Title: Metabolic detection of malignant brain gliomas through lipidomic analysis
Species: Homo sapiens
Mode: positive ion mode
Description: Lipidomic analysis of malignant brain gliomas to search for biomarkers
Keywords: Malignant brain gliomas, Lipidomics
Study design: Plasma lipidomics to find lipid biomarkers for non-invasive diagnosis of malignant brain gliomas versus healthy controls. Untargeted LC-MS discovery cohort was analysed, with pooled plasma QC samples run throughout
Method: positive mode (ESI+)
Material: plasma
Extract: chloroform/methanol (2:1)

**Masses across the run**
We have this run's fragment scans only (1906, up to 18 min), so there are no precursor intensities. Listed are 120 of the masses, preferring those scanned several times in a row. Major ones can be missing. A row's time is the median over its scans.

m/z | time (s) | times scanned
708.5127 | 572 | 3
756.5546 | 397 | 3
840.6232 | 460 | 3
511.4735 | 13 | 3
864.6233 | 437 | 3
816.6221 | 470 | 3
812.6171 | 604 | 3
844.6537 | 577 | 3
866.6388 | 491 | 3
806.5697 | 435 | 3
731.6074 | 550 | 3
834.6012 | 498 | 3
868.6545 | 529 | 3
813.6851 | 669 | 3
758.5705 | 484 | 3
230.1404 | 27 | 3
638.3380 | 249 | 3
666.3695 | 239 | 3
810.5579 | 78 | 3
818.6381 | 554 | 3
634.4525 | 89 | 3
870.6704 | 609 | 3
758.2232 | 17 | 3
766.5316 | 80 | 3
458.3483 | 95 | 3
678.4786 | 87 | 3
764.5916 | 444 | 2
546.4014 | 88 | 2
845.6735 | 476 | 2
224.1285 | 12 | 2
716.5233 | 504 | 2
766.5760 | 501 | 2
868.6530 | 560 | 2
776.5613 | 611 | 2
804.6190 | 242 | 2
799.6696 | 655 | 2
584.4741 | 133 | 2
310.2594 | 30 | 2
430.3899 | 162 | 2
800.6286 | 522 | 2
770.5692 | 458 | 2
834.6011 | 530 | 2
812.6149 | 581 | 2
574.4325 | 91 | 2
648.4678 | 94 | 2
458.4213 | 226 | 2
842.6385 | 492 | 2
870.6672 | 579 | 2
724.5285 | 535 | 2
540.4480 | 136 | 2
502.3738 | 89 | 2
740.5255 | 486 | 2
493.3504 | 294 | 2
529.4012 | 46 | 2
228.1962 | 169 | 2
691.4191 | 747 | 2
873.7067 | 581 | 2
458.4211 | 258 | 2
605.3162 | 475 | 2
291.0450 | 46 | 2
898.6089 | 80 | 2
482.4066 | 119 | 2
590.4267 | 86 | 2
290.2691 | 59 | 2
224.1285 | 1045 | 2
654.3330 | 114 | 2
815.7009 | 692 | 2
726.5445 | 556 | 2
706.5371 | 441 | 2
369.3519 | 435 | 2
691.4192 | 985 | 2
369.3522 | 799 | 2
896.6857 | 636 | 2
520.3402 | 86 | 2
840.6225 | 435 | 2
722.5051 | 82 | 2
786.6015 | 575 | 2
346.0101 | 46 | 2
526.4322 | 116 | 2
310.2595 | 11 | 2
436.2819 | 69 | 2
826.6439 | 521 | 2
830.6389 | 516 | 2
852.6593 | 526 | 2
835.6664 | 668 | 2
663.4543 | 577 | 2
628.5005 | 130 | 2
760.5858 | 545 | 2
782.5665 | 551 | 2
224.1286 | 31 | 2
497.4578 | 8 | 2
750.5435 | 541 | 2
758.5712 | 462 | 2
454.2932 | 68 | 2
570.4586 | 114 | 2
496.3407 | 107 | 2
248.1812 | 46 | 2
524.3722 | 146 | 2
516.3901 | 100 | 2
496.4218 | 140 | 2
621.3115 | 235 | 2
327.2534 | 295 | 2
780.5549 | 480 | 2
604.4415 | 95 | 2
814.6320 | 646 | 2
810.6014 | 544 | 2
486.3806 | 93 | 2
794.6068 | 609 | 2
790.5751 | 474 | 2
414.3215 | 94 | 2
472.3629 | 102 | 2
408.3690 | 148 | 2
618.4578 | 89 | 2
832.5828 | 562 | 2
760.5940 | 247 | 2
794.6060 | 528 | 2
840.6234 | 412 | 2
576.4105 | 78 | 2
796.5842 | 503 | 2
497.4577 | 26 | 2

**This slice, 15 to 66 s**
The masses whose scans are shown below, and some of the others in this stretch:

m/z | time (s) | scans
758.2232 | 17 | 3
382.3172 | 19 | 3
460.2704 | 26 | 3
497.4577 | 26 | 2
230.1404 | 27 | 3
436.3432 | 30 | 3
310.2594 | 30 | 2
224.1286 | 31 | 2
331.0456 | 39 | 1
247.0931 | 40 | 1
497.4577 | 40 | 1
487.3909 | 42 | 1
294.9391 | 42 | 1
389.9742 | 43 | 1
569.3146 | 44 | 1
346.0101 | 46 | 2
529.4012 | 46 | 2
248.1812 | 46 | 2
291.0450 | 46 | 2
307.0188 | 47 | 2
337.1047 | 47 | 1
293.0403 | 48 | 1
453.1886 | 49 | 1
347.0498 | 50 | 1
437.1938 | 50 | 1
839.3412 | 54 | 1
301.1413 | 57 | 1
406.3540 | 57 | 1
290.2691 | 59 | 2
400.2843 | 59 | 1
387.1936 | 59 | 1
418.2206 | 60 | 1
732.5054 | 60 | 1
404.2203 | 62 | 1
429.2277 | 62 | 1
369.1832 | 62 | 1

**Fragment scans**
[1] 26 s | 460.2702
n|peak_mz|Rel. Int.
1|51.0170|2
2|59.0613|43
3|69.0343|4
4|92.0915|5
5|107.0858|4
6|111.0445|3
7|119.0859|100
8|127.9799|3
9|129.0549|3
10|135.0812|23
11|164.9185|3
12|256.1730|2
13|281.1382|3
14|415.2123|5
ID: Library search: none. No confident formula. Low-mass fragments fit 135.0812 C9H11O+, 119.0859 C9H11+.

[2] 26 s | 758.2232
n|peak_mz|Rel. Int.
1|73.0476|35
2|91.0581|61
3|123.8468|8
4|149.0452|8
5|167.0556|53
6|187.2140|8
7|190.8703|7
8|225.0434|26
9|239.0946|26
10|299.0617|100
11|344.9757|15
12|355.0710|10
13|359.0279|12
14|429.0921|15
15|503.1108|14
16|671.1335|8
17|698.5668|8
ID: Likely siloxane background ion.

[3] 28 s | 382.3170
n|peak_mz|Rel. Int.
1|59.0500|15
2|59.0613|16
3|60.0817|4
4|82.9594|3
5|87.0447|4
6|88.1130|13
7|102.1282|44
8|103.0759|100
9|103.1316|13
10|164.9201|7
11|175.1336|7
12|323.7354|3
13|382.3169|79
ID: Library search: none. No confident formula. Low-mass fragments fit 103.0759 C5H11O2+, 102.1282 C6H16N+, 88.1130 C5H14N+.

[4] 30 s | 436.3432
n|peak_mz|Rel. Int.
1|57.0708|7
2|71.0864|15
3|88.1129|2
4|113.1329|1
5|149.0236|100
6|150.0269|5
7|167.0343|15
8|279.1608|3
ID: Likely formula C26H42O4 ([M+NH4]+, ion C26H46NO4+).
Possible structures for C26H42O4 [M+NH4]+ (probability): 0.11 Dinonyl phthalate, CCCCCCCCCOC(=O)c1ccccc1C(=O)OCCCCCCCCC | 0.05 Octyl decyl phthalate, CCCCCCCCCCOC(=O)c1ccccc1C(=O)OCCCCCCCC | 0.04 1-O-heptyl 2-O-undecyl benzene-1,2-dicarboxylate, CCCCCCCCCCCOC(=O)c1ccccc1C(=O)OCCCCCCC | 0.03 bis(2-ethylheptyl) benzene-1,2-dicarboxylate, CCCCCC(CC)COC(=O)c1ccccc1C(=O)OCC(CC)CCCCC | 0.77 none of these
Annotated peaks: 167.0343 C8H7O4+ | 149.0236 C8H5O3+ | 71.0864 C5H11+ | 57.0708 C4H9+

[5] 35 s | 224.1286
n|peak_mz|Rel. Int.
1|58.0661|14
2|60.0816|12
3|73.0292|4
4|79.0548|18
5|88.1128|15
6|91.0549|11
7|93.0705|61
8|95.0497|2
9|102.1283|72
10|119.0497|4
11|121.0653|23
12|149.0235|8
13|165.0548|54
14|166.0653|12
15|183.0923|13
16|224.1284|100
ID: The ion is C12H18NO3+.
Annotated peaks: 224.1284 precursor | 165.0548 C9H9O3+ loss of C3H9N | 121.0653 C8H9O+ | 119.0497 C8H7O+ | 93.0705 C7H9+ | 91.0549 C7H7+ | 88.1128 C5H14N+ | 79.0548 C6H7+ | 73.0292 C3H5O2+ | 60.0816 C3H10N+ | 58.0661 C3H8N+

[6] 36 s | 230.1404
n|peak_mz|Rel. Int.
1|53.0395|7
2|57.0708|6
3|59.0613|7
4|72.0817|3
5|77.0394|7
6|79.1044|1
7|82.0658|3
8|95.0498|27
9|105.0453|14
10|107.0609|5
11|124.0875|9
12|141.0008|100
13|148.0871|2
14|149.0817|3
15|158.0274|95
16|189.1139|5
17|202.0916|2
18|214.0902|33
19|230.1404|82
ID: Best ion formula, uncertain: C12H16N5+. This spectrum alone may not be enough to confirm it. Much of the strong signal is not assigned to this ion.

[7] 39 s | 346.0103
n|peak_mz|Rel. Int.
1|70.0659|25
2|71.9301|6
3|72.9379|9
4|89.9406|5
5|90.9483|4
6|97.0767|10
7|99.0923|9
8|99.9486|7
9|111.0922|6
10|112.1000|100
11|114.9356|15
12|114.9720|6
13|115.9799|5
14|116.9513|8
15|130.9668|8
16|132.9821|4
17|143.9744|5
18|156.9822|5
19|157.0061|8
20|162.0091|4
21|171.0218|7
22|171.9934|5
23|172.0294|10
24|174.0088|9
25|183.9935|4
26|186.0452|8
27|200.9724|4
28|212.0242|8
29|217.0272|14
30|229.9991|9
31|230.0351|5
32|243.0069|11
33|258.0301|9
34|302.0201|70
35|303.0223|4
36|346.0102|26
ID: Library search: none. No confident formula. Low-mass fragments fit 111.0922 C6H11N2+, 99.0923 C5H11N2+, 97.0767 C5H9N2+, 70.0659 C4H8N+. Possible markers: 70.0659 (proline immonium).

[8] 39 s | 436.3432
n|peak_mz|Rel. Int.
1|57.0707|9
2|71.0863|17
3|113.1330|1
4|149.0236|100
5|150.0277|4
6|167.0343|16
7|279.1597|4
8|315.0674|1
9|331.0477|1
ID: Likely formula C26H42O4 ([M+NH4]+, ion C26H46NO4+).
Possible structures for C26H42O4 [M+NH4]+ (probability): 0.11 Dinonyl phthalate, CCCCCCCCCOC(=O)c1ccccc1C(=O)OCCCCCCCCC | 0.05 Octyl decyl phthalate, CCCCCCCCCCOC(=O)c1ccccc1C(=O)OCCCCCCCC | 0.04 1-O-heptyl 2-O-undecyl benzene-1,2-dicarboxylate, CCCCCCCCCCCOC(=O)c1ccccc1C(=O)OCCCCCCC | 0.03 bis(2-ethylheptyl) benzene-1,2-dicarboxylate, CCCCCC(CC)COC(=O)c1ccccc1C(=O)OCC(CC)CCCCC | 0.77 none of these
Annotated peaks: 167.0343 C8H7O4+ | 149.0236 C8H5O3+ | 71.0863 C5H11+ | 57.0707 C4H9+

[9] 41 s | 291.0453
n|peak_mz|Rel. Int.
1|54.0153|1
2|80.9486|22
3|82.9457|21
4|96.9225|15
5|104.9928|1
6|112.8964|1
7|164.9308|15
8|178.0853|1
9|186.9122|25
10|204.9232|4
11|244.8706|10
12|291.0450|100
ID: Likely inorganic or metal-containing ion.

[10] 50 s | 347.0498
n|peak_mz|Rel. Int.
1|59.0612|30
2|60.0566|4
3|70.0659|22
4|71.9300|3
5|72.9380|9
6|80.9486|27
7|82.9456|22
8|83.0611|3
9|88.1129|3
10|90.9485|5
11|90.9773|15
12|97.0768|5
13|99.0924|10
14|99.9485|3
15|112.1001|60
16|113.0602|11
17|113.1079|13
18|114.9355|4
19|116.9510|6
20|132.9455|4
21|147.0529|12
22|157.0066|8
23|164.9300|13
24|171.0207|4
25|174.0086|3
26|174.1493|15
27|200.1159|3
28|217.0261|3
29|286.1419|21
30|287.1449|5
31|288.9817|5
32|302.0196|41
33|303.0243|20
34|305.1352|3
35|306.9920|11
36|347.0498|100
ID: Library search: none. No confident formula. Low-mass fragments fit 113.1079 C6H13N2+, 113.0602 C6H9O2+, 99.0924 C5H11N2+, 97.0768 C5H9N2+, 70.0659 C4H8N+. Possible markers: 70.0659 (proline immonium).

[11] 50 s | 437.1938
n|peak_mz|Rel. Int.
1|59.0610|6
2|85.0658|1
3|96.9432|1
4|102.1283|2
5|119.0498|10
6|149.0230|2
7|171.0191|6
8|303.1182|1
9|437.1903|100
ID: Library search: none. No confident formula. Low-mass fragments fit 102.1283 C6H16N+, 59.0610 C2H7N2+.

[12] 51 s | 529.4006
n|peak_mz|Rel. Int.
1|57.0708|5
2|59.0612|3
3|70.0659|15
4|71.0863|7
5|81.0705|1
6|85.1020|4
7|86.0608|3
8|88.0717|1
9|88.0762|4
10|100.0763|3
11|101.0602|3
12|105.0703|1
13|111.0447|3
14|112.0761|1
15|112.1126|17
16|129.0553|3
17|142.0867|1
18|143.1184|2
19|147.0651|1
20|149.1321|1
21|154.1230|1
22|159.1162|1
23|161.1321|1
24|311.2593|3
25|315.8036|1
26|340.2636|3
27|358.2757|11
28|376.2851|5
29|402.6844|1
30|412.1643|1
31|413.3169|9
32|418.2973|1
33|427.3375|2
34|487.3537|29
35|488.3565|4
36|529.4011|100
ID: [M]+ of C32H53N2O4, probably Rocuronium, C=CC[N+]1(C2CC3C4CCC5CC(O)C(N6CCOCC6)CC5(C)C4CCC3(C)C2OC(C)=O)CCCC1.
Possible structures for C32H53N2O4 [M]+ (probability): 0.87 Rocuronium, C=CC[N+]1(C2CC3C4CCC5CC(O)C(N6CCOCC6)CC5(C)C4CCC3(C)C2OC(C)=O)CCCC1 | 0.13 none of these
Annotated peaks: 529.4011 precursor | 418.2973 C25H40NO4+ | 358.2757 C23H36NO2+ | 311.2593 C19H35O3+ | 143.1184 C7H15N2O+ | 129.0553 C6H9O3+ | 112.1126 C7H14N+ | 111.0447 C6H7O2+ | 101.0602 C5H9O2+ | 100.0763 C5H10NO+ methylene-morpholinium | 88.0762 C4H10NO+ | 86.0608 C4H8NO+ | 85.1020 C6H13+ | 71.0863 C5H11+ | 70.0659 C4H8N+ pyrrolinium (proline/pyrrolidine immonium) | 59.0612 C2H7N2+ | 57.0708 C4H9+

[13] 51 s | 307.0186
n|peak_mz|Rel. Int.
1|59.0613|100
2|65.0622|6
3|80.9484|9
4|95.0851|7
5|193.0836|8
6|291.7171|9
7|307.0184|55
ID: Likely inorganic or metal-containing ion. This scan alone may not settle the call.

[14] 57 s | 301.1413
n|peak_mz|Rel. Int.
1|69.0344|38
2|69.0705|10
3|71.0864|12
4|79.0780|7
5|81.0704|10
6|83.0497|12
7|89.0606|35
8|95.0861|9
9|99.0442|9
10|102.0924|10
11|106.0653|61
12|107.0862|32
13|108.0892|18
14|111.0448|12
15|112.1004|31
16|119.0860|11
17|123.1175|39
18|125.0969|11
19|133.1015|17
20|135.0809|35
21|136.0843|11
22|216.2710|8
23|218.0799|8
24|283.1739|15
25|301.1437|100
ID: Best ion formula, uncertain: C16H22NaO4+. This spectrum alone may not be enough to confirm it.
Annotated peaks: 301.1437 precursor | 135.0809 C9H11O+ | 133.1015 C10H13+ | 125.0969 C8H13O+ | 123.1175 C9H15+ | 119.0860 C9H11+ | 111.0448 C6H7O2+ | 107.0862 C8H11+ | 99.0442 C5H7O2+ | 95.0861 C7H11+ | 83.0497 C5H7O+ | 81.0704 C6H9+ | 71.0864 C5H11+ | 69.0705 C5H9+ | 69.0344 C4H5O+

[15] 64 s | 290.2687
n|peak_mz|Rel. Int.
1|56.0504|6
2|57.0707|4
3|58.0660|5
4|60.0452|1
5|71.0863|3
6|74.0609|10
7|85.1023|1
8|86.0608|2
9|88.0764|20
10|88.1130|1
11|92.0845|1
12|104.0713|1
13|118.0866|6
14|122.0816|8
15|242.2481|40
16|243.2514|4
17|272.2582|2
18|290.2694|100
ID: Likely formula C16H35NO3 ([M+H]+, ion C16H36NO3+).
Possible structures for C16H35NO3 [M+H]+ (probability): 0.49 N,N-bis(2-hydroxyethyl)dodecan-1-amine oxide, CCCCCCCCCCCC[N+]([O-])(CCO)CCO | 0.51 none of these
Annotated peaks: 290.2694 precursor | 122.0816 C4H12NO3+ | 118.0866 C5H12NO2+ | 88.0764 C4H10NO+ | 86.0608 C4H8NO+ | 74.0609 C3H8NO+ | 71.0863 C5H11+ | 58.0660 C3H8N+ | 57.0707 C4H9+ | 56.0504 C3H6N+

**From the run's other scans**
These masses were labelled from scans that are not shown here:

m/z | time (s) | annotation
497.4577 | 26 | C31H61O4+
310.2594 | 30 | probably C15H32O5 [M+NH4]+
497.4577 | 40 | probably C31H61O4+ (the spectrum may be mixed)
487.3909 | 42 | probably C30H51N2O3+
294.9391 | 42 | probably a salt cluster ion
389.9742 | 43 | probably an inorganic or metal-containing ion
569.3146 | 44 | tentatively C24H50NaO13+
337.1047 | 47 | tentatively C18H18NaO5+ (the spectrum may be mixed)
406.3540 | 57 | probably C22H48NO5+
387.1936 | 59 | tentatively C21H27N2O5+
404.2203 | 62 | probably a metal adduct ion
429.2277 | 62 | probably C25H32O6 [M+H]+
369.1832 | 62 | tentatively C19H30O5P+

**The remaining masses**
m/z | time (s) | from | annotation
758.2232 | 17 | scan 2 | probably a siloxane background ion
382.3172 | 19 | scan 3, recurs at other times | unassigned (perhaps background, or a peak's tail)
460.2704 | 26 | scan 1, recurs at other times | unassigned (perhaps background, or a peak's tail)
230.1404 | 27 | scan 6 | tentatively C12H16N5+ (the spectrum may be mixed)
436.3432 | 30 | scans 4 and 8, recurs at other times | probably C26H42O4 [M+NH4]+ (perhaps background, or a peak's tail)
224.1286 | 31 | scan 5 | C12H18NO3+
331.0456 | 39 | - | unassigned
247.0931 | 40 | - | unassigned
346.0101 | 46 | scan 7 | unassigned
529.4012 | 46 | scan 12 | likely Rocuronium, C32H53N2O4 [M]+
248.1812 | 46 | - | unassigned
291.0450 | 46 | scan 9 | probably an inorganic or metal-containing ion
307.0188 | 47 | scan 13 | probably an inorganic or metal-containing ion
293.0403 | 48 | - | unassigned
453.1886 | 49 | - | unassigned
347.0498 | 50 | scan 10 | unassigned
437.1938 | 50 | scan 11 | unassigned
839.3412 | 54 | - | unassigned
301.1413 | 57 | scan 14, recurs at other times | tentatively C16H22NaO4+ (perhaps background, or a peak's tail)
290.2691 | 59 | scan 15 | probably C16H35NO3 [M+H]+
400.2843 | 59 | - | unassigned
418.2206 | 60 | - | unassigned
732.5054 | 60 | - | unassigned